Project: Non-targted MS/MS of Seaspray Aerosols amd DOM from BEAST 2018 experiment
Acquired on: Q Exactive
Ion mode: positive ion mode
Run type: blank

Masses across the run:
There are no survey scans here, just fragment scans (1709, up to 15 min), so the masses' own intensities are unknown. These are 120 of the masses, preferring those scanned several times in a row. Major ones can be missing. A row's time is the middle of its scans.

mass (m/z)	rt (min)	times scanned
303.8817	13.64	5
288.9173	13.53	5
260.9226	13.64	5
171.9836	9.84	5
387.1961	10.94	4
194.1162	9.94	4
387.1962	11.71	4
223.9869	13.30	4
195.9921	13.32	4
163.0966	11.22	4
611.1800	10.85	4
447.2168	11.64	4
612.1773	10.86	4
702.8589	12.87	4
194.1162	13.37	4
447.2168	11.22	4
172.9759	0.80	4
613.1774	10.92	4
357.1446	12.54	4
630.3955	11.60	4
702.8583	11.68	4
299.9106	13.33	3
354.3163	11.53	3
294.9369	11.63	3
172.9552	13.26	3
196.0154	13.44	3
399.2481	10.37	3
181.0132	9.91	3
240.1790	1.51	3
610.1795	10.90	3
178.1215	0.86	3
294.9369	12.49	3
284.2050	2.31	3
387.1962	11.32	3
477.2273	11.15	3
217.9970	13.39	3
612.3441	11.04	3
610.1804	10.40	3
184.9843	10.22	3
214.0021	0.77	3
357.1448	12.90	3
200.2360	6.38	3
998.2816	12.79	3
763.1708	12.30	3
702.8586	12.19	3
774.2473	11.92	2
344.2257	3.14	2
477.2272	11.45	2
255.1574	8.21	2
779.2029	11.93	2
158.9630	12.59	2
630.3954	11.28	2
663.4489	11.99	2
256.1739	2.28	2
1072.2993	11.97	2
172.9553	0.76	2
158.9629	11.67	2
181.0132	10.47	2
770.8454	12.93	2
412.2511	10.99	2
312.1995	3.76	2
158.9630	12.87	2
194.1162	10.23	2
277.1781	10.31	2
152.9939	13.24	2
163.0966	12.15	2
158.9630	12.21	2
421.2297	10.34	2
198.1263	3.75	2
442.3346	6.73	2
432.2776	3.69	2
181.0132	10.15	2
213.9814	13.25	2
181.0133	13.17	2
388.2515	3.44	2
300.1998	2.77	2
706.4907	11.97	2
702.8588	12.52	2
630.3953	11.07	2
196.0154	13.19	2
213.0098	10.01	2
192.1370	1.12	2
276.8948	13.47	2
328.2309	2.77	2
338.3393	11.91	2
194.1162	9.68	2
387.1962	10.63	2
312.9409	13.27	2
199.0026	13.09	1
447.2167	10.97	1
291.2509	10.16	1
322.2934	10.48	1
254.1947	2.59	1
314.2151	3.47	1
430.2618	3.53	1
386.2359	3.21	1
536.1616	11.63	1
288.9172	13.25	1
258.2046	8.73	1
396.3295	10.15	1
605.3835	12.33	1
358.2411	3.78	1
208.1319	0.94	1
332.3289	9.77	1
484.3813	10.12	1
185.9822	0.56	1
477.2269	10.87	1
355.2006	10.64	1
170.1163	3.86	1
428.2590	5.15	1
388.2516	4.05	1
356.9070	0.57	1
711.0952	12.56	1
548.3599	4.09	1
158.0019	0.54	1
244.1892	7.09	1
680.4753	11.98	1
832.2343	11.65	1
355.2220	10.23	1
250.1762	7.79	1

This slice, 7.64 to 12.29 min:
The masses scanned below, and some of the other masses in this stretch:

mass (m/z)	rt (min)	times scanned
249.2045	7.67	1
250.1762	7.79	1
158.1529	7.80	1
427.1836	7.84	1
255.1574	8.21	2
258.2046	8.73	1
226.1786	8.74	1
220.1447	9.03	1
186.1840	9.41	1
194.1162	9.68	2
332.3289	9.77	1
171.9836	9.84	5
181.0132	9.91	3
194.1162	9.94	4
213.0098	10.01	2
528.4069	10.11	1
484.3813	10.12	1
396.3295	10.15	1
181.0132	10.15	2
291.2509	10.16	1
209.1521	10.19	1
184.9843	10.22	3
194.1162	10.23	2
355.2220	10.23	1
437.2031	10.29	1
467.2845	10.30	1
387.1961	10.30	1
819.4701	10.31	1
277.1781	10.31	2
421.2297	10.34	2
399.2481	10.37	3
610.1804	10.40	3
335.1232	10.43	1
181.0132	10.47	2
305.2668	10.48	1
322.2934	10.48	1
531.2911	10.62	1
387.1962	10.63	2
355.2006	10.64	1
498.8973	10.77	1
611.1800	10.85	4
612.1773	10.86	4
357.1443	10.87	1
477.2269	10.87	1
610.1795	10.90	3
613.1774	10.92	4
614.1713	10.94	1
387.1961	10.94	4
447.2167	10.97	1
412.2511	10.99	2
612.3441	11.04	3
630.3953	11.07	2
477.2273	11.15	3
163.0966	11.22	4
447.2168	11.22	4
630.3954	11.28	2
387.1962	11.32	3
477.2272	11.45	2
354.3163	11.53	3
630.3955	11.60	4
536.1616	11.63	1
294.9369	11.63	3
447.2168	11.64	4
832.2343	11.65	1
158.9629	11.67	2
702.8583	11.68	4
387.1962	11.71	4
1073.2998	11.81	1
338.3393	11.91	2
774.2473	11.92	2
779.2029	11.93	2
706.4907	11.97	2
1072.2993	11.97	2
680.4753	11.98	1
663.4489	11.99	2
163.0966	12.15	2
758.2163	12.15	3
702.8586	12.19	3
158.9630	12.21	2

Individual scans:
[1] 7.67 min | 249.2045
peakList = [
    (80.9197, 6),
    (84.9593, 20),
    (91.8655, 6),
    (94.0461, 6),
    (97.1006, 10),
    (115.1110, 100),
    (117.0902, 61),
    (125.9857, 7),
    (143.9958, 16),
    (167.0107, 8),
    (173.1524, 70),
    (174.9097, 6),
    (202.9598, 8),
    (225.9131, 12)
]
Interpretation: C13H29O4+; most likely C13H28O4 as [M+H]+. No structure assigned. This scan alone may not settle the call. Confidence 0.84.
Peaks:
  97.1006 C7H13+
  115.1110 C7H15O+
  117.0902 C6H13O2+
  173.1524 C10H21O2+ (C3H8O2 lost)

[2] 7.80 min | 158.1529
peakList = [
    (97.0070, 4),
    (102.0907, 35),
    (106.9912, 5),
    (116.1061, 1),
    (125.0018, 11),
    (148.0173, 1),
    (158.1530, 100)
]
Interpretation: C9H20NO+; most likely C9H19NO as [M+H]+. No structure assigned. Confidence 0.82.
Peaks:
  102.0907 C5H12NO+ (C4H8 lost)
  158.1530 C9H20NO+ precursor

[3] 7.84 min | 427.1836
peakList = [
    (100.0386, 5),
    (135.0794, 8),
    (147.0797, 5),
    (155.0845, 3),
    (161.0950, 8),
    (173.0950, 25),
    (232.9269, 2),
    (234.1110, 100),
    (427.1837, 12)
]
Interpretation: Tentatively CC(C)(c1ccc(OCC2CNC(=O)O2)cc1)c1ccc(OCC2CNC(=O)O2)cc1 (C23H26N2O6, [M+H]+). Confidence 0.56.
Peaks:
  100.0386 C4H6NO2+
  135.0794 C9H11O+
  147.0797 C10H11O+
  161.0950 C11H13O+
  173.0950 C12H13O+
  234.1110 C13H16NO3+
  427.1837 C23H27N2O6+ precursor
Chance of each structure for C23H26N2O6 [M+H]+:
  0.56 CC(C)(c1ccc(OCC2CNC(=O)O2)cc1)c1ccc(OCC2CNC(=O)O2)cc1
  0.44 something else

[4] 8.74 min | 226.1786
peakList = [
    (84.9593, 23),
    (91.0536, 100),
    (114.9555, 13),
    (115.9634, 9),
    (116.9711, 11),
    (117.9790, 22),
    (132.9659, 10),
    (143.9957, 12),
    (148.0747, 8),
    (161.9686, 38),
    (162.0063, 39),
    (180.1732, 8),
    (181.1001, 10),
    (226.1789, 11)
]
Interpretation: Ion formula C13H24NO2+; adduct and structure open. This scan alone may not settle the call. Much of the strong signal is not assigned to this ion.

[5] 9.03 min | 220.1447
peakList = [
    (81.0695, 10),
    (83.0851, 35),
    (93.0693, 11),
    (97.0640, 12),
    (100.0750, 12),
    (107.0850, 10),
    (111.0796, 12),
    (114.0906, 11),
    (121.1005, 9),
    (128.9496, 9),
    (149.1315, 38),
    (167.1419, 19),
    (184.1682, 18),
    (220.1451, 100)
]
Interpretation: Ion formula probably C11H23ClNO+. Confidence 0.78.
Peaks:
  81.0695 C6H9+
  83.0851 C6H11+
  93.0693 C7H9+
  97.0640 C6H9O+
  100.0750 C5H10NO+
  107.0850 C8H11+
  111.0796 C7H11O+
  114.0906 C6H12NO+
  184.1682 C11H22NO+ (HCl lost)
  220.1451 C11H23ClNO+ precursor

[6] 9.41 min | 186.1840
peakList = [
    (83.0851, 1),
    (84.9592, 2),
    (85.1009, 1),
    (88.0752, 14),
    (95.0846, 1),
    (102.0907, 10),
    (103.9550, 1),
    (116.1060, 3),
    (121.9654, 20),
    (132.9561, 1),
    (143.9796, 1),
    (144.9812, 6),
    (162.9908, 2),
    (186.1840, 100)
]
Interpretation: Ion formula C11H24NO+; adduct and structure open.

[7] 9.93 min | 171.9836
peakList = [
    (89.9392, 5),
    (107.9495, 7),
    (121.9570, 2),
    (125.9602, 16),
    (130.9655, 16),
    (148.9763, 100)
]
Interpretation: Reads as inorganic or metal-containing ion. Confidence 0.80.

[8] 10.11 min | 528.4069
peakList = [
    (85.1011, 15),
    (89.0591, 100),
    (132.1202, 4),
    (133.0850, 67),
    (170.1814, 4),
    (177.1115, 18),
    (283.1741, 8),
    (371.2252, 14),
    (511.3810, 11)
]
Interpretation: Tentatively CCCCCCCCCCOCCOCCOCCOCCOCCOCCOCCOCCO or a related isomer (C26H54O9, [M+NH4]+). Confidence 0.68.
Peaks:
  85.1011 C6H13+
  89.0591 C4H9O2+
  133.0850 C6H13O3+
  177.1115 C8H17O4+
  283.1741 C12H27O7+
  371.2252 C16H35O9+
  511.3810 C26H55O9+ (NH3 lost)

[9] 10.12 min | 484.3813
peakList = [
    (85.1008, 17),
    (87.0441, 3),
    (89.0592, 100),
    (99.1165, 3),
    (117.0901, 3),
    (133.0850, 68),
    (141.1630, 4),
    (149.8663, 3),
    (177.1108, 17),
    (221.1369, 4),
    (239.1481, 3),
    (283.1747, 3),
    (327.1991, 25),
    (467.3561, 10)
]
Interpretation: Tentatively CCCCCCCCCCOCCOCCOCCOCCOCCOCCOCCO or a related isomer (C24H50O8, [M+NH4]+). Confidence 0.65.
Peaks:
  85.1008 C6H13+
  89.0592 C4H9O2+
  133.0850 C6H13O3+
  177.1108 C8H17O4+
  221.1369 C10H21O5+
  327.1991 C14H31O8+
  467.3561 C24H51O8+ (NH3 lost)

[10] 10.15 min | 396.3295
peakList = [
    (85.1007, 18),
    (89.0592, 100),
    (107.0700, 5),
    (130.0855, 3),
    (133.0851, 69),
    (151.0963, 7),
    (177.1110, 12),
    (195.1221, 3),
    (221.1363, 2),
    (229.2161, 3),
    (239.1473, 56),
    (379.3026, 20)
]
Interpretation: Tentatively 2-[2-[2-[2-(2-decoxyethoxy)ethoxy]ethoxy]ethoxy]ethanol, CCCCCCCCCCOCCOCCOCCOCCOCCO or a related isomer (C20H42O6, [M+NH4]+). Confidence 0.50.
Peaks:
  85.1007 C6H13+
  89.0592 C4H9O2+
  107.0700 C4H11O3+
  133.0851 C6H13O3+
  151.0963 C6H15O4+
  177.1110 C8H17O4+
  239.1473 C10H23O6+
  379.3026 C20H43O6+ (NH3 lost)

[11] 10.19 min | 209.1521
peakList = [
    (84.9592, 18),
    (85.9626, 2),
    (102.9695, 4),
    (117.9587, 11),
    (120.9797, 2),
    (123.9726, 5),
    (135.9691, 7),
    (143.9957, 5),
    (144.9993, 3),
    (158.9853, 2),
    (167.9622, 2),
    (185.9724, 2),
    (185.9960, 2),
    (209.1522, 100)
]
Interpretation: Ion formula probably C13H21O2+.

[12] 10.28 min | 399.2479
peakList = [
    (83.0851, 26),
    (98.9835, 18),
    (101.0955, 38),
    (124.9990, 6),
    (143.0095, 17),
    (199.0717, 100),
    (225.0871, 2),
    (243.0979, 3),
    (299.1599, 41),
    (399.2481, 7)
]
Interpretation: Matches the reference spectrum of Tri(butoxyethyl)phosphate. Formula C18H39O7P, ion [M+H]+, structure CCCCOCCOP(=O)(OCCOCCCC)OCCOCCCC.
Peaks:
  83.0851 C6H11+
  98.9835 H4O4P+
  101.0955 C6H13O+ from *CCOCCCC
  124.9990 C2H6O4P+
  143.0095 C2H8O5P+
  199.0717 C6H16O5P+
  225.0871 C8H18O5P+
  243.0979 C8H20O6P+
  299.1599 C12H28O6P+ from *OP(=O)(OCCOCCCC)OCCOCCCC
  399.2481 C18H40O7P+ precursor

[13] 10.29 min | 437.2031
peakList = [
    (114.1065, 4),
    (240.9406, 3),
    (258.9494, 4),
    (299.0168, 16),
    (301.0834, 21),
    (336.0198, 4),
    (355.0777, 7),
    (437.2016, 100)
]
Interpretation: Elutes with scan 12, and together they fit one molecule, C18H39O7P, as [M+H]+ there and [M+K]+ here. The ion is then C18H39KO7P+.

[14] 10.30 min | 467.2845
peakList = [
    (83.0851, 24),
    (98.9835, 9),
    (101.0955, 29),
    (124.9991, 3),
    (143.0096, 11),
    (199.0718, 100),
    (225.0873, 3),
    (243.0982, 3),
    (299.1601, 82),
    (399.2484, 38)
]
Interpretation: Candidate ion formulas, none certain: C26H40N2NaO4+ 0.15. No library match.

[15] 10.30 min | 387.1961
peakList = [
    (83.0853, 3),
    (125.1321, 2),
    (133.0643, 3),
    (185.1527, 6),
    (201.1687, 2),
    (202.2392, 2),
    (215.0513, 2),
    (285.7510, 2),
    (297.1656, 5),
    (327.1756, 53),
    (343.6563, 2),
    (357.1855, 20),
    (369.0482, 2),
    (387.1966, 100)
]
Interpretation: Ion formula probably C17H32NaO8+. Confidence 0.70.
Peaks:
  83.0853 C6H11+
  133.0643 C9H9O+
  185.1527 C11H21O2+
  297.1656 C14H26NaO5+ (C3H6O3 lost)
  327.1756 C15H28NaO6+ (C2H4O2 lost)
  357.1855 C16H30NaO7+ (CH2O lost)
  387.1966 C17H32NaO8+ precursor

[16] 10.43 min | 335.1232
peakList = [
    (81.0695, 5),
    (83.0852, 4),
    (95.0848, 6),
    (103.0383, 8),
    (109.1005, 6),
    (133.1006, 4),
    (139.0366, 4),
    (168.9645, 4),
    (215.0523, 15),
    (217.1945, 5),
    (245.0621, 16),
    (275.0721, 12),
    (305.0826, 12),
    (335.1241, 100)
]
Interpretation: Ion formula C19H20NaO4+; adduct and structure open. This ion alone may not settle the call.

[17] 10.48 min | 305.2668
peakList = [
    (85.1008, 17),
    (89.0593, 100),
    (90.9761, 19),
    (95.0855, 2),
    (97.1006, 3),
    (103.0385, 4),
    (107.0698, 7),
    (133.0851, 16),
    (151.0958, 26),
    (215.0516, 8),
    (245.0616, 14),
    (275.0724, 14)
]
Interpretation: Tentatively 2-[2-(2-undecoxyethoxy)ethoxy]ethanol, CCCCCCCCCCCOCCOCCOCCO or a related isomer (C17H36O4, [M+H]+). Confidence 0.61.
Peaks:
  85.1008 C6H13+
  103.0385 C4H7O3+
  107.0698 C4H11O3+
  151.0958 C6H15O4+

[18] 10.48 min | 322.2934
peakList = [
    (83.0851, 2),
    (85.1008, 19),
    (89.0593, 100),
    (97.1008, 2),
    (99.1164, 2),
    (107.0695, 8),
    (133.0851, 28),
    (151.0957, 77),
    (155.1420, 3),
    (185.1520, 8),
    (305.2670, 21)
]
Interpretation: Appears at about the same time as scan 17, and together they fit one molecule, C17H36O4, as [M+H]+ there and [M+NH4]+ here. Tentatively 2-[2-(2-undecoxyethoxy)ethoxy]ethanol, CCCCCCCCCCCOCCOCCOCCO or a related isomer (C17H36O4, [M+NH4]+). Confidence 0.69. Likely class: Organooxygen compounds.
Peaks:
  85.1008 C6H13+
  107.0695 C4H11O3+
  151.0957 C6H15O4+
  305.2670 C17H37O4+ (NH3 lost)

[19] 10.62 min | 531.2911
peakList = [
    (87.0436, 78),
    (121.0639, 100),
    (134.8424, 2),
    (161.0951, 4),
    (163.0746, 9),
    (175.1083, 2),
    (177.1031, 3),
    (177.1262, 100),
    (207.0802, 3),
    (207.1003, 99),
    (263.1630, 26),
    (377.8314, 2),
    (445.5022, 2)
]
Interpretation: Likely Cc1cc(CCC(=O)OCCOCCOCCOC(=O)CCc2cc(C)c(O)c(C(C)(C)C)c2)ccc1O (C30H42O8, [M+H]+). Confidence 0.72. Likely class: Benzene and substituted derivatives.
Peaks:
  87.0436 C4H7O2+
  121.0639 C8H9O+ from *Cc1ccc(O)c(C)c1
  163.0746 C10H11O2+ from *C(=O)CCc1ccc(O)c(C)c1
  177.1262 C12H17O+ from *Cc1cc(C)c(O)c(C(C)(C)C)c1
  207.1003 C12H15O3+ from *CCOC(=O)CCc1ccc(O)c(C)c1
  263.1630 C16H23O3+ from *CCOC(=O)CCc1cc(C)c(O)c(C(C)(C)C)c1
Chance of each structure for C30H42O8 [M+H]+:
  0.72 Cc1cc(CCC(=O)OCCOCCOCCOC(=O)CCc2cc(C)c(O)c(C(C)(C)C)c2)ccc1O
  0.28 something else

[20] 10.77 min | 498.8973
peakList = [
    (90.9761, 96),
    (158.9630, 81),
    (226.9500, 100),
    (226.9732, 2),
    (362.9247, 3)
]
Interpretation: Reads as salt cluster ion. Confidence 0.96.

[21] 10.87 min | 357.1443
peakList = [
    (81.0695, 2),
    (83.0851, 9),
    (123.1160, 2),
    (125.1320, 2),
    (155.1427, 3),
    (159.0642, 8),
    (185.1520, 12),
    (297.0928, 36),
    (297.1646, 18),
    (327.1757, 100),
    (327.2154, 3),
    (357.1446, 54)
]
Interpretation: No formula scored well. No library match.

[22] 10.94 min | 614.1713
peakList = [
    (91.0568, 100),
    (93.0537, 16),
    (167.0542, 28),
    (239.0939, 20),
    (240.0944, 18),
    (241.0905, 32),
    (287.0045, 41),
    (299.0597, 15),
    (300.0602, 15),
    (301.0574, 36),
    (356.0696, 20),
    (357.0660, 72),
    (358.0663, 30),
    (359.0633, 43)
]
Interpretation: No formula scored well. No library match.

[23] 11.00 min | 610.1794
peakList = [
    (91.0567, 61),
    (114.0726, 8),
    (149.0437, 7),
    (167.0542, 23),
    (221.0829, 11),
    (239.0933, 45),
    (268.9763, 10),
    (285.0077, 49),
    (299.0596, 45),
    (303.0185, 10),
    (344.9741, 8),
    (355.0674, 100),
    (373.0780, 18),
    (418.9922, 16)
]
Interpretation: Reads as siloxane background ion. Confidence 0.95.

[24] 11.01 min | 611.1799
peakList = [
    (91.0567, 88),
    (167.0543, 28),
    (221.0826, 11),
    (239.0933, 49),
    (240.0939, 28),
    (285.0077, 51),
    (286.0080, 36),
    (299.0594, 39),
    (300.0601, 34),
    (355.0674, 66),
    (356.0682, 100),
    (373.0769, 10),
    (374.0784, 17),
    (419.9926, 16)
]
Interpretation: No formula scored well. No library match.

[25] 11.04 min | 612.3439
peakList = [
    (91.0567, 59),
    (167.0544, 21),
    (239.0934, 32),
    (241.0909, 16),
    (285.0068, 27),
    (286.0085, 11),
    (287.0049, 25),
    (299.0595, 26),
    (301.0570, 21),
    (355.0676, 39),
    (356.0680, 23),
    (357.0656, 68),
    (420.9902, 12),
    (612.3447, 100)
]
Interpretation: No formula scored well. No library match.

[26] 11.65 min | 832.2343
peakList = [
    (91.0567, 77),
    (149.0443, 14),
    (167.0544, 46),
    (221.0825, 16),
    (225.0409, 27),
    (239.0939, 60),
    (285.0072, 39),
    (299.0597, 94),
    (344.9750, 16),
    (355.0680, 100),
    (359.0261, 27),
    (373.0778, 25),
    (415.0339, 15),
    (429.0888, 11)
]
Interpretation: Reads as siloxane background ion. Confidence 0.95.

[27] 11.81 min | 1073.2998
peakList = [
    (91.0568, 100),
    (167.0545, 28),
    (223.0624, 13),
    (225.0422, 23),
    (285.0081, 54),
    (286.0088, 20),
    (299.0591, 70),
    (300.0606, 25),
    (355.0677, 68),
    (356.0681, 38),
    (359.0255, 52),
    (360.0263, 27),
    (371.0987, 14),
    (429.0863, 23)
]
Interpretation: Reads as siloxane background ion. Confidence 0.95.

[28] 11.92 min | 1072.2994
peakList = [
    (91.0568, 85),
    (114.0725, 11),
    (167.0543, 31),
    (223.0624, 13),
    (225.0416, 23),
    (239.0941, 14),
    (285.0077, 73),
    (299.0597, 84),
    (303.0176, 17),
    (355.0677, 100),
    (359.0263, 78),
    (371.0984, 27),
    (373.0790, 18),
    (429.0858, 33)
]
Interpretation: Reads as siloxane background ion. Confidence 0.95.

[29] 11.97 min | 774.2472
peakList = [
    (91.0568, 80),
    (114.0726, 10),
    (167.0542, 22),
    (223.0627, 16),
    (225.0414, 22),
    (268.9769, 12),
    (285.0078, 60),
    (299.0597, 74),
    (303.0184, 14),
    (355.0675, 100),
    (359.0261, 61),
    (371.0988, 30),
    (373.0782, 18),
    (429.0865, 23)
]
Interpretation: Reads as siloxane background ion. Confidence 0.95.

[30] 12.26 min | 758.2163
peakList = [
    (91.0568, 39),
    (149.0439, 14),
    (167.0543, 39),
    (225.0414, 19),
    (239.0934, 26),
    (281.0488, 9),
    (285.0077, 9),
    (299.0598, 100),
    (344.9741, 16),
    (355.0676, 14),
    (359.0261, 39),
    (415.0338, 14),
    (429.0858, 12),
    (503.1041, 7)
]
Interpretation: Reads as siloxane background ion. Confidence 0.95.

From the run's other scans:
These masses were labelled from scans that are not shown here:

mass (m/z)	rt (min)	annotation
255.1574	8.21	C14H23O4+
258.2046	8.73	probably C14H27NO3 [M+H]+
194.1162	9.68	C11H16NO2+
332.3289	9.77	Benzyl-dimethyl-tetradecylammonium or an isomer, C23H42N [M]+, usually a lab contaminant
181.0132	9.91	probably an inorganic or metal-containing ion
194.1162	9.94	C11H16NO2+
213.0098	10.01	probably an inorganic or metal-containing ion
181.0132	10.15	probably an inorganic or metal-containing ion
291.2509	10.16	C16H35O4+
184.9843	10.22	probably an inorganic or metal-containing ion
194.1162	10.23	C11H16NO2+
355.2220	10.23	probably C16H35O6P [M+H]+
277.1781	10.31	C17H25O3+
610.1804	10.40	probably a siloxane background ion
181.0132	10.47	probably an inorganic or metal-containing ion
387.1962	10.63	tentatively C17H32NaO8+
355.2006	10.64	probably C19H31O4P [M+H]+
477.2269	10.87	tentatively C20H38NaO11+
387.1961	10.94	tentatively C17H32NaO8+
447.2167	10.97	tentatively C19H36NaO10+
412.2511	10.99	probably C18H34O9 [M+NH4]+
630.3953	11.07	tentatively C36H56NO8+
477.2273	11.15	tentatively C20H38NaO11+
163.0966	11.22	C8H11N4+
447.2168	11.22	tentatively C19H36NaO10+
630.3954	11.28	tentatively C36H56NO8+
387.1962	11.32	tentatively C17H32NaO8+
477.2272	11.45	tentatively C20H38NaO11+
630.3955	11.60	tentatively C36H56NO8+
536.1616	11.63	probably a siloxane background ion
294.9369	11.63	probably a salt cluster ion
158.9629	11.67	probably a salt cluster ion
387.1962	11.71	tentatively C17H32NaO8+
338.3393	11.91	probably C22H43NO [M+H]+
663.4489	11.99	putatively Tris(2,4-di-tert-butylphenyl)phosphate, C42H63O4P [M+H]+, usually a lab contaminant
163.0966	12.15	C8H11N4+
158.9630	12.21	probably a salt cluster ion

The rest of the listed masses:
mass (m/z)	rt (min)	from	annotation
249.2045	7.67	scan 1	probably C13H28O4 [M+H]+
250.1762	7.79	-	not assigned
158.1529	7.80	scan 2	probably C9H19NO [M+H]+
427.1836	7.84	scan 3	tentatively CC(C)(c1ccc(OCC2CNC(=O)O2)cc1)c1ccc(OCC2CNC(=O)O2)cc1, C23H26N2O6 [M+H]+, usually a lab contaminant
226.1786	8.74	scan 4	probably C13H24NO2+ (the spectrum may be mixed)
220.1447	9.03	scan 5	tentatively C11H23ClNO+
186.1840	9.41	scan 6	probably C11H24NO+
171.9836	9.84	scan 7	probably an inorganic or metal-containing ion
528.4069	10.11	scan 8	tentatively CCCCCCCCCCOCCOCCOCCOCCOCCOCCOCCOCCO or an isomer, C26H54O9 [M+NH4]+, usually a lab contaminant
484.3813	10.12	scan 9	tentatively CCCCCCCCCCOCCOCCOCCOCCOCCOCCOCCO or an isomer, C24H50O8 [M+NH4]+, usually a lab contaminant
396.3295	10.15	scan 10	tentatively 2-[2-[2-[2-(2-decoxyethoxy)ethoxy]ethoxy]ethoxy]ethanol or an isomer, C20H42O6 [M+NH4]+, usually a lab contaminant
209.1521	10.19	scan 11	tentatively C13H21O2+
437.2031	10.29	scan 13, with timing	probably [M+K]+ of the molecule that gives 399.2481 (putatively Tri(butoxyethyl)phosphate), usually a lab contaminant
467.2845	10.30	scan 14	not assigned
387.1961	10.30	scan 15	tentatively C17H32NaO8+
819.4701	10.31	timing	probably [2M+Na]+ of the molecule that gives 399.2481 (putatively Tri(butoxyethyl)phosphate), usually a lab contaminant
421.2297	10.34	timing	probably [M+Na]+ of the molecule that gives 399.2481 (putatively Tri(butoxyethyl)phosphate), usually a lab contaminant
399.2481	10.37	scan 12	putatively Tri(butoxyethyl)phosphate, C18H39O7P [M+H]+, usually a lab contaminant
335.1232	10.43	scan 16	probably C19H20NaO4+
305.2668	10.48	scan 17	tentatively 2-[2-(2-undecoxyethoxy)ethoxy]ethanol or an isomer, C17H36O4 [M+H]+, usually a lab contaminant
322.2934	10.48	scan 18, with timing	probably [M+NH4]+ of the molecule that gives 305.2668 (tentatively 2-[2-(2-undecoxyethoxy)ethoxy]ethanol or an isomer), usually a lab contaminant
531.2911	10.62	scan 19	likely Cc1cc(CCC(=O)OCCOCCOCCOC(=O)CCc2cc(C)c(O)c(C(C)(C)C)c2)ccc1O, C30H42O8 [M+H]+, usually a lab contaminant
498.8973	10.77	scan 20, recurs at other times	probably a salt cluster ion (perhaps background, or a peak's tail)
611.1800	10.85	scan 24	not assigned
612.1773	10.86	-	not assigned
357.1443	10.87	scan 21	not assigned
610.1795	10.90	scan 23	probably a siloxane background ion
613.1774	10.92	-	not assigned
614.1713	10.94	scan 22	not assigned
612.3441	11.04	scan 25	not assigned
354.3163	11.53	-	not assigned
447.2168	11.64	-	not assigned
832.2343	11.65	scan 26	probably a siloxane background ion
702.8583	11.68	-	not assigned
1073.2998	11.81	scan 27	probably a siloxane background ion
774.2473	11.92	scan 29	probably a siloxane background ion
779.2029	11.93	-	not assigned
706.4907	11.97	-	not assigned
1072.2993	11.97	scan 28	probably a siloxane background ion
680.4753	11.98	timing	probably [M+NH4]+ of the molecule that gives 663.4489 (putatively Tris(2,4-di-tert-butylphenyl)phosphate), usually a lab contaminant
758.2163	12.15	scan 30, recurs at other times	probably a siloxane background ion (perhaps background, or a peak's tail)
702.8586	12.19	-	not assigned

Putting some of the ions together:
- At 10.37 min, 4 masses probably come from one molecule, putatively Tri(butoxyethyl)phosphate (C18H39O7P), usually a lab contaminant: 399.2481 [M+H]+, 421.2297 [M+Na]+, 437.2031 [M+K]+ and 819.4701 [2M+Na]+.
- At 10.48 min, 2 masses probably come from one molecule, tentatively 2-[2-(2-undecoxyethoxy)ethoxy]ethanol or an isomer (C17H36O4), usually a lab contaminant: 305.2668 [M+H]+ and 322.2934 [M+NH4]+.
- At 11.99 min, 2 masses probably come from one molecule, putatively Tris(2,4-di-tert-butylphenyl)phosphate (C42H63O4P), usually a lab contaminant: 663.4489 [M+H]+ and 680.4753 [M+NH4]+.